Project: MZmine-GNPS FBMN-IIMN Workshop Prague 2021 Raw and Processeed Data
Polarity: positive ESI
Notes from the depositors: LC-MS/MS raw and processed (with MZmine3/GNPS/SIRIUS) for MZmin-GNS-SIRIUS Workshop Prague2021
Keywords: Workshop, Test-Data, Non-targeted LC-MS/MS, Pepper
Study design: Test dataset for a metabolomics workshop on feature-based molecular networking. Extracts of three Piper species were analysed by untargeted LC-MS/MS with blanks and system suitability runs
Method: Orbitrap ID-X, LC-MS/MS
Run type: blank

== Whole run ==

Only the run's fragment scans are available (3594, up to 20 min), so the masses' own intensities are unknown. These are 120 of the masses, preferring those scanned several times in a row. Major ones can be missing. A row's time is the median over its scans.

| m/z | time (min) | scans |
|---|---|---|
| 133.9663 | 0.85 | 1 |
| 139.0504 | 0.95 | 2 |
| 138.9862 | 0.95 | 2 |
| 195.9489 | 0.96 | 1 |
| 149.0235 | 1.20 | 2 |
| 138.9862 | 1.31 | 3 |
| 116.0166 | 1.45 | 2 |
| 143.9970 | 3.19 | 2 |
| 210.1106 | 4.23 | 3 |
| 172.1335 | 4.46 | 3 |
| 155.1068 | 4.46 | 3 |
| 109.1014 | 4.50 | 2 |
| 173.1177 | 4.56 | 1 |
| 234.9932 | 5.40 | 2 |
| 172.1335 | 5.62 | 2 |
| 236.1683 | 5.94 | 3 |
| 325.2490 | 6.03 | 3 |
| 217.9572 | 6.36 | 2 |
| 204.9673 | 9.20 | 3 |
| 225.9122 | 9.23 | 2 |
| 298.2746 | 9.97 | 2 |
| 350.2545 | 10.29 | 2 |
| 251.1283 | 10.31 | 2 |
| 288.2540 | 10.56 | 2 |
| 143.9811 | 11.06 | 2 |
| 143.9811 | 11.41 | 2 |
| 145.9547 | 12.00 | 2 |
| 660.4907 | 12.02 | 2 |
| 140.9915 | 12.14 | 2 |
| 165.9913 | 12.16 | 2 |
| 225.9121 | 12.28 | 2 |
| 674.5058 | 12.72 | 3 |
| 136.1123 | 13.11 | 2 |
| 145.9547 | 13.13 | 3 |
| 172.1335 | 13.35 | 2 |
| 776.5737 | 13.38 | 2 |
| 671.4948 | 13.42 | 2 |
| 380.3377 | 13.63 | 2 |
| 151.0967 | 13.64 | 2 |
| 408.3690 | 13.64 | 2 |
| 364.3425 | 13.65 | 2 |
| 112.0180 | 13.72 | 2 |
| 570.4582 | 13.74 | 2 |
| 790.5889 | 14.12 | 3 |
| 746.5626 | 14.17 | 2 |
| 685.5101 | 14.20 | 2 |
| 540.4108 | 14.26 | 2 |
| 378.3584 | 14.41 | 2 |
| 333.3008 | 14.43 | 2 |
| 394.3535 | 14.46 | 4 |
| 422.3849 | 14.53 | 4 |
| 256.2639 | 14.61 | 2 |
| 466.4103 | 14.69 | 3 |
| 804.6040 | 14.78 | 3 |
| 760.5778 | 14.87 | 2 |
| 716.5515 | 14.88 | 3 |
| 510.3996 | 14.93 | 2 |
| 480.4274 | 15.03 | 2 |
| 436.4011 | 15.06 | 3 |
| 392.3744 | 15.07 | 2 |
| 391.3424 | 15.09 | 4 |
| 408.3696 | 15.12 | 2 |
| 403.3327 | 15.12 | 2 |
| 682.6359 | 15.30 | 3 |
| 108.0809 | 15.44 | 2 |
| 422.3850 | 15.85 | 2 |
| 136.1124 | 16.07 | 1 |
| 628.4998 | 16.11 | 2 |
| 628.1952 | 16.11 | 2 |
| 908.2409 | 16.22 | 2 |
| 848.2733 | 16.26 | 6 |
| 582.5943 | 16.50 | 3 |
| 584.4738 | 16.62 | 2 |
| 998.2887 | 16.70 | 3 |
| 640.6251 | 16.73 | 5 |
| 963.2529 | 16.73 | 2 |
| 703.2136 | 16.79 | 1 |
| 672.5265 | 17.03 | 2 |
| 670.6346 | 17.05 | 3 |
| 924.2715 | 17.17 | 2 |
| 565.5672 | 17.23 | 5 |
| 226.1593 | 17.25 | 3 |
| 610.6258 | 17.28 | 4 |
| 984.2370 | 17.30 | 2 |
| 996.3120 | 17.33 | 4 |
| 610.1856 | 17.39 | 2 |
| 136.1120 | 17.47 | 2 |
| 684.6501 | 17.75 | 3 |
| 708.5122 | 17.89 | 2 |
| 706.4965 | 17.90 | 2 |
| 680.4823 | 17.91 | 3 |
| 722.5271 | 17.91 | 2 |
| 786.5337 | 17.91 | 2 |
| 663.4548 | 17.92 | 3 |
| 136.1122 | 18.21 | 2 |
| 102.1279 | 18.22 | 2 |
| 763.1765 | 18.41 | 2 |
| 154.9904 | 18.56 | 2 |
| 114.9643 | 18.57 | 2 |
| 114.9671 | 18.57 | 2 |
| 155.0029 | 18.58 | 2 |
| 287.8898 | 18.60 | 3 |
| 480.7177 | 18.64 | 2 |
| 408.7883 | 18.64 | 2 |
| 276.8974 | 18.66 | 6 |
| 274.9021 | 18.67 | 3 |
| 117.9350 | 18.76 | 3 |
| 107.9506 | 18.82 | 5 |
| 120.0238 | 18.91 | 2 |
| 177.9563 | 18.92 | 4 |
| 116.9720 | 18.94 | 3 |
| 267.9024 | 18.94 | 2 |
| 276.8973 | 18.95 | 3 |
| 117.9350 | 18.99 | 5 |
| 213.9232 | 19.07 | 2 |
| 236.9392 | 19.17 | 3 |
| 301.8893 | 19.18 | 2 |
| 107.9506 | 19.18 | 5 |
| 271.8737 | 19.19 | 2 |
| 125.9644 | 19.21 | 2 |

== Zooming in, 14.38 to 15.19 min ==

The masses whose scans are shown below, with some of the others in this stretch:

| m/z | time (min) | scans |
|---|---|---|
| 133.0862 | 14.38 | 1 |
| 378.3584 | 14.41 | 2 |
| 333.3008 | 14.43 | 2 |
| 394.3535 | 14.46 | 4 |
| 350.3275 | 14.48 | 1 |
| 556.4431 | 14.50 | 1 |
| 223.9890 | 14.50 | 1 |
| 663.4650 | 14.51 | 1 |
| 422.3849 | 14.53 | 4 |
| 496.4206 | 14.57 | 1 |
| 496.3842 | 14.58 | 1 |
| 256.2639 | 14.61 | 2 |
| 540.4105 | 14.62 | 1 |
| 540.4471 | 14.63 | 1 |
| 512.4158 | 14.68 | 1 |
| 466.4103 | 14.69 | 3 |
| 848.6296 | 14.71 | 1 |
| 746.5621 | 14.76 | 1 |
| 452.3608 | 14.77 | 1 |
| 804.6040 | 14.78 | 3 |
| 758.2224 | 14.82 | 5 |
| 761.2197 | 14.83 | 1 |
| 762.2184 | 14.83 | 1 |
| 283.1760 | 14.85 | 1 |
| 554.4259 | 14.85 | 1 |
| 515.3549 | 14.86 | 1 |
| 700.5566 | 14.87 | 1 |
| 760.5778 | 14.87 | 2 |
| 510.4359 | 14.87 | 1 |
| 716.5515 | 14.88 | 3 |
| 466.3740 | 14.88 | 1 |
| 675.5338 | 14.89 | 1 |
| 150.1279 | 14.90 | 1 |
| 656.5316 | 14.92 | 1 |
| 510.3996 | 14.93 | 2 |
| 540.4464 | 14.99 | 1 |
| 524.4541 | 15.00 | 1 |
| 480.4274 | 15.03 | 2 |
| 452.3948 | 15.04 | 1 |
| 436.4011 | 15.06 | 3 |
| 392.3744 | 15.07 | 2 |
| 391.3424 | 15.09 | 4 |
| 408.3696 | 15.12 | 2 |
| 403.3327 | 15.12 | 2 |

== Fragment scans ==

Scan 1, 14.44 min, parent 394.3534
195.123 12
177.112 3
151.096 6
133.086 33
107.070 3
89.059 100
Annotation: Likely formula C21H44O5 ([M+NH4]+, ion C21H48NO5+). Confidence 0.97.
Structure candidates for C21H44O5 [M+NH4]+, most likely first:
  2-[2-[2-(2-tridecoxyethoxy)ethoxy]ethoxy]ethanol, CCCCCCCCCCCCCOCCOCCOCCOCCO 0.13
  2-[2-[2-(2-tridecan-7-yloxyethoxy)ethoxy]ethoxy]ethanol, CCCCCCC(CCCCCC)OCCOCCOCCOCCO 0.06
  CCCCCCCCCCCC(C)OCCOCCOCCOCCO (in silico) 0.04
  not listed 0.77
Assigned peaks:
  151.096 = C6H15O4+
  195.123 = C8H19O5+

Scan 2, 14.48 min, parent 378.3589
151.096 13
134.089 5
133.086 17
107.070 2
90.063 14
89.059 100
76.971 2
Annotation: Likely formula C21H44O4 ([M+NH4]+, ion C21H48NO4+). Confidence 0.98. Likely class: Organooxygen compounds.
Structure candidates for C21H44O4 [M+NH4]+, most likely first:
  2-[2-(2-pentadecoxyethoxy)ethoxy]ethanol, CCCCCCCCCCCCCCCOCCOCCOCCO 0.48
  not listed 0.52
Assigned peaks:
  151.096 = C6H15O4+

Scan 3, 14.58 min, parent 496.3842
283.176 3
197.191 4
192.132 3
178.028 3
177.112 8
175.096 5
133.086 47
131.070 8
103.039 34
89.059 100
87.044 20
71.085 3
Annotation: Likely formula C25H50O8 ([M+NH4]+, ion C25H54NO8+). Confidence 0.96. Likely class: Carboxylic acids and derivatives.
Structure candidates for C25H50O8 [M+NH4]+, most likely first:
  CCCCCCCCCCCCCOCCOCCOCCOCCOCCOCC(=O)O 0.07
  CCCCCCCCCCCCCOC(=O)COCCOCCOCCOCCOCCO (in silico) 0.03
  not listed 0.90
Assigned peaks:
  87.044 = C4H7O2+
  89.059 = C4H9O2+
  103.039 = C4H7O3+
  131.070 = C6H11O3+
  133.086 = C6H13O3+
  175.096 = C8H15O4+
  177.112 = C8H17O4+

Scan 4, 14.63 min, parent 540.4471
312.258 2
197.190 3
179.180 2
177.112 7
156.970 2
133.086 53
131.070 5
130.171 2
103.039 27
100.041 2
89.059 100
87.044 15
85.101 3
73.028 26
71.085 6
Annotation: Likely formula C28H58O8 ([M+NH4]+, ion C28H62NO8+). Confidence 0.94. Likely class: Organooxygen compounds.
Structure candidates for C28H58O8 [M+NH4]+, most likely first:
  CCCCCCCCCCCCCCOCCOCCOCCOCCOCCOCCOCCO 0.50
  not listed 0.50
Assigned peaks:
  71.085 = C5H11+
  73.028 = C3H5O2+
  87.044 = C4H7O2+
  103.039 = C4H7O3+
  131.070 = C6H11O3+

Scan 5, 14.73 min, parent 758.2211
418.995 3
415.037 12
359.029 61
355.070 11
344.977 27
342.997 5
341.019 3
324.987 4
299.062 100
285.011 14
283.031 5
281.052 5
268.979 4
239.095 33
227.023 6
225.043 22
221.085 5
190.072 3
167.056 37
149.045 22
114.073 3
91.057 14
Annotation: Likely siloxane background ion. Confidence 0.95.

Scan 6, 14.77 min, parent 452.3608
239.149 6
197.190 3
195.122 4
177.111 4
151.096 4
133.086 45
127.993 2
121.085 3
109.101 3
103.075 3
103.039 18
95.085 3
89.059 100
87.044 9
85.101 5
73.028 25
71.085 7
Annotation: Likely formula C23H46O7 ([M+NH4]+, ion C23H50NO7+). Confidence 0.93.
Structure candidates for C23H46O7 [M+NH4]+, most likely first:
  C=CCCCCCCCCCOCCOCCOCCOCCOCCOCCO 0.11
  CCCCCCCCCCCCC(=O)OCCOCCOCCOCCOCCO (in silico) 0.05
  not listed 0.84
Assigned peaks:
  71.085 = C5H11+
  73.028 = C3H5O2+
  85.101 = C6H13+
  87.044 = C4H7O2+
  89.059 = C4H9O2+
  103.039 = C4H7O3+
  133.086 = C6H13O3+
  151.096 = C6H15O4+
  195.122 = C8H19O5+
  239.149 = C10H23O6+

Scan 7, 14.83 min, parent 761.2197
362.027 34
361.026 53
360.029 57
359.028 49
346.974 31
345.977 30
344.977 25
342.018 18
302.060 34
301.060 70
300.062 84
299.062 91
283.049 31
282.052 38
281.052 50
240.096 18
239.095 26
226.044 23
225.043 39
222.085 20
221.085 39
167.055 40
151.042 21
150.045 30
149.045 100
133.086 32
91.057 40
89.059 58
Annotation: Not annotated.

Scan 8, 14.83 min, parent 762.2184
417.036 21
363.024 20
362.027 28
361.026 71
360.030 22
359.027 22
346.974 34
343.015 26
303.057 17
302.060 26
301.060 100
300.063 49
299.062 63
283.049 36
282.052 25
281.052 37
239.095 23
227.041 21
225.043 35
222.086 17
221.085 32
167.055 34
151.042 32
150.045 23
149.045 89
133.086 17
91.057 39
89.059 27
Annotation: Not annotated.

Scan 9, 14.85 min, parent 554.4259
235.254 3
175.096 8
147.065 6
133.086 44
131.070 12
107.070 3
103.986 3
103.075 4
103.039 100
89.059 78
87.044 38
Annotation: Likely formula C28H56O9 ([M+NH4]+, ion C28H60NO9+). Confidence 0.99.
Structure candidates for C28H56O9 [M+NH4]+, most likely first:
  CCCCCCCCCCOCCOCCOCCOCCOCCOCCOCC(=O)OC(C)(C)C 0.13
  CCCCCCCCCCCCCCOCCOCCOCCOCCOCCOCCOCC(=O)O 0.06
  CCCCCCCCCCCCCCOC(=O)COCCOCCOCCOCCOCCOCCO (in silico) 0.05
  CCCCCCCCCCCCOCCOCCOCCOCCOCCOCCOCC(=O)OCC (in silico) 0.04
  not listed 0.72
Assigned peaks:
  87.044 = C4H7O2+
  89.059 = C4H9O2+
  103.039 = C4H7O3+
  131.070 = C6H11O3+
  133.086 = C6H13O3+
  147.065 = C6H11O4+
  175.096 = C8H15O4+

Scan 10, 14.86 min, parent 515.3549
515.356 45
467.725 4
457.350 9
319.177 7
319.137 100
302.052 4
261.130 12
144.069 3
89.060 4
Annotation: Ion formula C26H52NaO8+; adduct and structure open. Confidence 0.99.
Assigned peaks:
  89.060 = C4H9O2+
  261.130 = C10H22NaO6+
  319.137 = C12H24NaO8+
  515.356 = precursor

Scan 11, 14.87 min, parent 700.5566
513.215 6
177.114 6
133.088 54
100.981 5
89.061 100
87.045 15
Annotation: Ion formula probably C36H78NO11+.

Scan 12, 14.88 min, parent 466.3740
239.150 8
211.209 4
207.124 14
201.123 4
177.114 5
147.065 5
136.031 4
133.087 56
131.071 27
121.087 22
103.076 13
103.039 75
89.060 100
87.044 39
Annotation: Likely formula C24H48O7 ([M+NH4]+, ion C24H52NO7+). Confidence 0.78. Likely class: Carboxylic acids and derivatives.
Assigned peaks:
  87.044 = C4H7O2+
  103.039 = C4H7O3+
  103.076 = C5H11O2+
  121.087 = C5H13O3+
  131.071 = C6H11O3+
  147.065 = C6H11O4+
  207.124 = C12H17NO2+•

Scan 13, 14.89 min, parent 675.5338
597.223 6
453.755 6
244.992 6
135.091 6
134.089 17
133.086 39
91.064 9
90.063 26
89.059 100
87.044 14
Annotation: Unassigned.

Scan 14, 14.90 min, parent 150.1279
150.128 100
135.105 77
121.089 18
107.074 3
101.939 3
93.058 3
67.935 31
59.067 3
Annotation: Ion formula C10H16N+; adduct and structure open. This scan alone may not settle the call.

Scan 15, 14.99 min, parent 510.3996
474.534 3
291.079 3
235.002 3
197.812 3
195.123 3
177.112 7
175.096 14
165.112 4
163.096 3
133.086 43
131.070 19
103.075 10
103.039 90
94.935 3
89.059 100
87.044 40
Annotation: Likely formula C26H52O8 ([M+NH4]+, ion C26H56NO8+). Confidence 0.91.
Structure candidates for C26H52O8 [M+NH4]+, most likely first:
  CCCCCCCCCCCCCCOCCOCCOCCOCCOCCOCC(=O)O 0.13
  not listed 0.87
Assigned peaks:
  87.044 = C4H7O2+
  89.059 = C4H9O2+
  103.039 = C4H7O3+
  103.075 = C5H11O2+
  131.070 = C6H11O3+
  133.086 = C6H13O3+
  175.096 = C8H15O4+
  177.112 = C8H17O4+

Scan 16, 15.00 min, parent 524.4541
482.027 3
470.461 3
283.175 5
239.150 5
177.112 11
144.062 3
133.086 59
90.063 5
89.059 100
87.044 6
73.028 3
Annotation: Likely formula C28H58O7 ([M+NH4]+, ion C28H62NO7+). Confidence 0.91.
Structure candidates for C28H58O7 [M+NH4]+, most likely first:
  CCCCCCCCCCCCCCCCOCCOCCOCCOCCOCCOCCO 0.45
  CCCCCCCCCCCCCCC(C)OCCOCCOCCOCCOCCOCCO (in silico) 0.04
  not listed 0.51
Assigned peaks:
  87.044 = C4H7O2+
  283.175 = C12H27O7+

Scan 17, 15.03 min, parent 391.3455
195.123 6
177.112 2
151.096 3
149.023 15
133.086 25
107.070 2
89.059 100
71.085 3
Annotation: Unassigned.

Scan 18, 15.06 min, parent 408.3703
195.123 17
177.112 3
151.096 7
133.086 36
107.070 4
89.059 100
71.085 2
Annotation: Likely formula C22H46O5 ([M+NH4]+, ion C22H50NO5+). Confidence 0.94. Likely class: Organooxygen compounds.
Structure candidates for C22H46O5 [M+NH4]+, most likely first:
  2-[2-[2-(2-tetradecoxyethoxy)ethoxy]ethoxy]ethanol, CCCCCCCCCCCCCCOCCOCCOCCOCCO 0.58
  not listed 0.42
Assigned peaks:
  151.096 = C6H15O4+
  195.123 = C8H19O5+

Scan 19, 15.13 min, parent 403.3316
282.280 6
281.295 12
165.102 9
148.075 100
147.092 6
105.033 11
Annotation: Likely formula C25H42N2O2 ([M+H]+, ion C25H43N2O2+). Confidence 0.99. Likely class: Benzene and substituted derivatives.
Assigned peaks:
  105.033 = C7H5O+
  147.092 = C9H11N2+
  148.075 = C9H10NO+
  165.102 = C9H13N2O+
  281.295 = C18H37N2+
  282.280 = C18H36NO+

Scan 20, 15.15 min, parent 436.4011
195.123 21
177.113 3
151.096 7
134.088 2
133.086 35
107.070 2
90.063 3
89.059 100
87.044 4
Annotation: Likely formula C24H50O5 ([M+NH4]+, ion C24H54NO5+). Confidence 0.93. Likely class: Organooxygen compounds.
Structure candidates for C24H50O5 [M+NH4]+, most likely first:
  2-[2-[2-(2-hexadecoxyethoxy)ethoxy]ethoxy]ethanol, CCCCCCCCCCCCCCCCOCCOCCOCCOCCO 0.51
  not listed 0.49
Assigned peaks:
  151.096 = C6H15O4+
  195.123 = C8H19O5+

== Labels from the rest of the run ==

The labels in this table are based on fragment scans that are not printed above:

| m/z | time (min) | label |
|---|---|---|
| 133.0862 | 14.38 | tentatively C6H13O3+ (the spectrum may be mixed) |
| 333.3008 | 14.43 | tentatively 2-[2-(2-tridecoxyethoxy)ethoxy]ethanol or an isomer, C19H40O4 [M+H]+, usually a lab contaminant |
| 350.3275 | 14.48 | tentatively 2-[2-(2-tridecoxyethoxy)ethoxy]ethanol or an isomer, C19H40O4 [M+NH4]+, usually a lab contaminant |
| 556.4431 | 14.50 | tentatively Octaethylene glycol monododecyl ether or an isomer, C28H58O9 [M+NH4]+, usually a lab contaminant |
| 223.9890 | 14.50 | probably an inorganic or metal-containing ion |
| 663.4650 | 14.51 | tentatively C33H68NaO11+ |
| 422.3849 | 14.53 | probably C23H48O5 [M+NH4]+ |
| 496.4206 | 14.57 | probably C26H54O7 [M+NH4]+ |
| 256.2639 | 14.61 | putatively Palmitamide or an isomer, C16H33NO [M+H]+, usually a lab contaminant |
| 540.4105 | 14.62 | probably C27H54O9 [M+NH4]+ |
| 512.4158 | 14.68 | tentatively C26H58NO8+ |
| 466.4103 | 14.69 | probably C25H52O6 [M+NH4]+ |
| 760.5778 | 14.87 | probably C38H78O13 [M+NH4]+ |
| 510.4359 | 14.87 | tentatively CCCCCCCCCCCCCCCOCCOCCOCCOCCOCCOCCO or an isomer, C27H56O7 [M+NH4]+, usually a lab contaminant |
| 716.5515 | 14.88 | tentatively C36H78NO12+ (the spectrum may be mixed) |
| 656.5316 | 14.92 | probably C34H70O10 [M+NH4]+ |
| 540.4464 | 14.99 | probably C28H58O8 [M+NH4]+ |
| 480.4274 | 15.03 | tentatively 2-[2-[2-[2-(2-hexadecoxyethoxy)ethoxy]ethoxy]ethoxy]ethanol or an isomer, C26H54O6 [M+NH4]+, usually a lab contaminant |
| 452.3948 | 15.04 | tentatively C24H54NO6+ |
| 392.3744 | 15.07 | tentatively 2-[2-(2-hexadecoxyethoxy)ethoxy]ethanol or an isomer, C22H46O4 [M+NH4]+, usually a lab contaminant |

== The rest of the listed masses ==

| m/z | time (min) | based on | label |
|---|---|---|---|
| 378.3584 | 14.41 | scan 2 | probably C21H44O4 [M+NH4]+ |
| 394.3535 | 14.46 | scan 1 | probably C21H44O5 [M+NH4]+ |
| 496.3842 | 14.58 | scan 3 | probably C25H50O8 [M+NH4]+ |
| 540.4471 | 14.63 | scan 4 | probably C28H58O8 [M+NH4]+ |
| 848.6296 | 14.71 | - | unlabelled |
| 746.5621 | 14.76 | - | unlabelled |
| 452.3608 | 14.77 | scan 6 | probably C23H46O7 [M+NH4]+ |
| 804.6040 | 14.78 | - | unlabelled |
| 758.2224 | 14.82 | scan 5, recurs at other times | probably a siloxane background ion (perhaps background, or a peak's tail) |
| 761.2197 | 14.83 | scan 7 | unlabelled |
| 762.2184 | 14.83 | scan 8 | unlabelled |
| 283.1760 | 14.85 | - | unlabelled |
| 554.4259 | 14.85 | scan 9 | probably C28H56O9 [M+NH4]+ |
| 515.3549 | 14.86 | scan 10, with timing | probably [M+Na]+ of the molecule that gives 510.3996 (C26H52O8) |
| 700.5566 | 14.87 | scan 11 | tentatively C36H78NO11+ |
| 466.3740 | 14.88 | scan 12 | probably C24H48O7 [M+NH4]+ |
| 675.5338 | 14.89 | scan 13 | unlabelled |
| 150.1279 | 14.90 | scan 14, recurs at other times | probably C10H16N+ (perhaps background, or a peak's tail) |
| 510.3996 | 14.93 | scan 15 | probably C26H52O8 [M+NH4]+ |
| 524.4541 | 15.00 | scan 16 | probably C28H58O7 [M+NH4]+ |
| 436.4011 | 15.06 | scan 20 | probably C24H50O5 [M+NH4]+ |
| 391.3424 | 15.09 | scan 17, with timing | probably [M+H]+ of the molecule that gives 408.3696 (C22H46O5) |
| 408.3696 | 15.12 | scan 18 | probably C22H46O5 [M+NH4]+ |
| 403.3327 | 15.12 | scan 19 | probably C25H42N2O2 [M+H]+ |

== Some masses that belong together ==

- At 14.93 min, 2 masses probably come from one molecule, C26H52O8: 510.3996 [M+NH4]+ and 515.3549 [M+Na]+.
- At 15.12 min, 2 masses probably come from one molecule, C22H46O5: 408.3696 [M+NH4]+ and 391.3424 [M+H]+.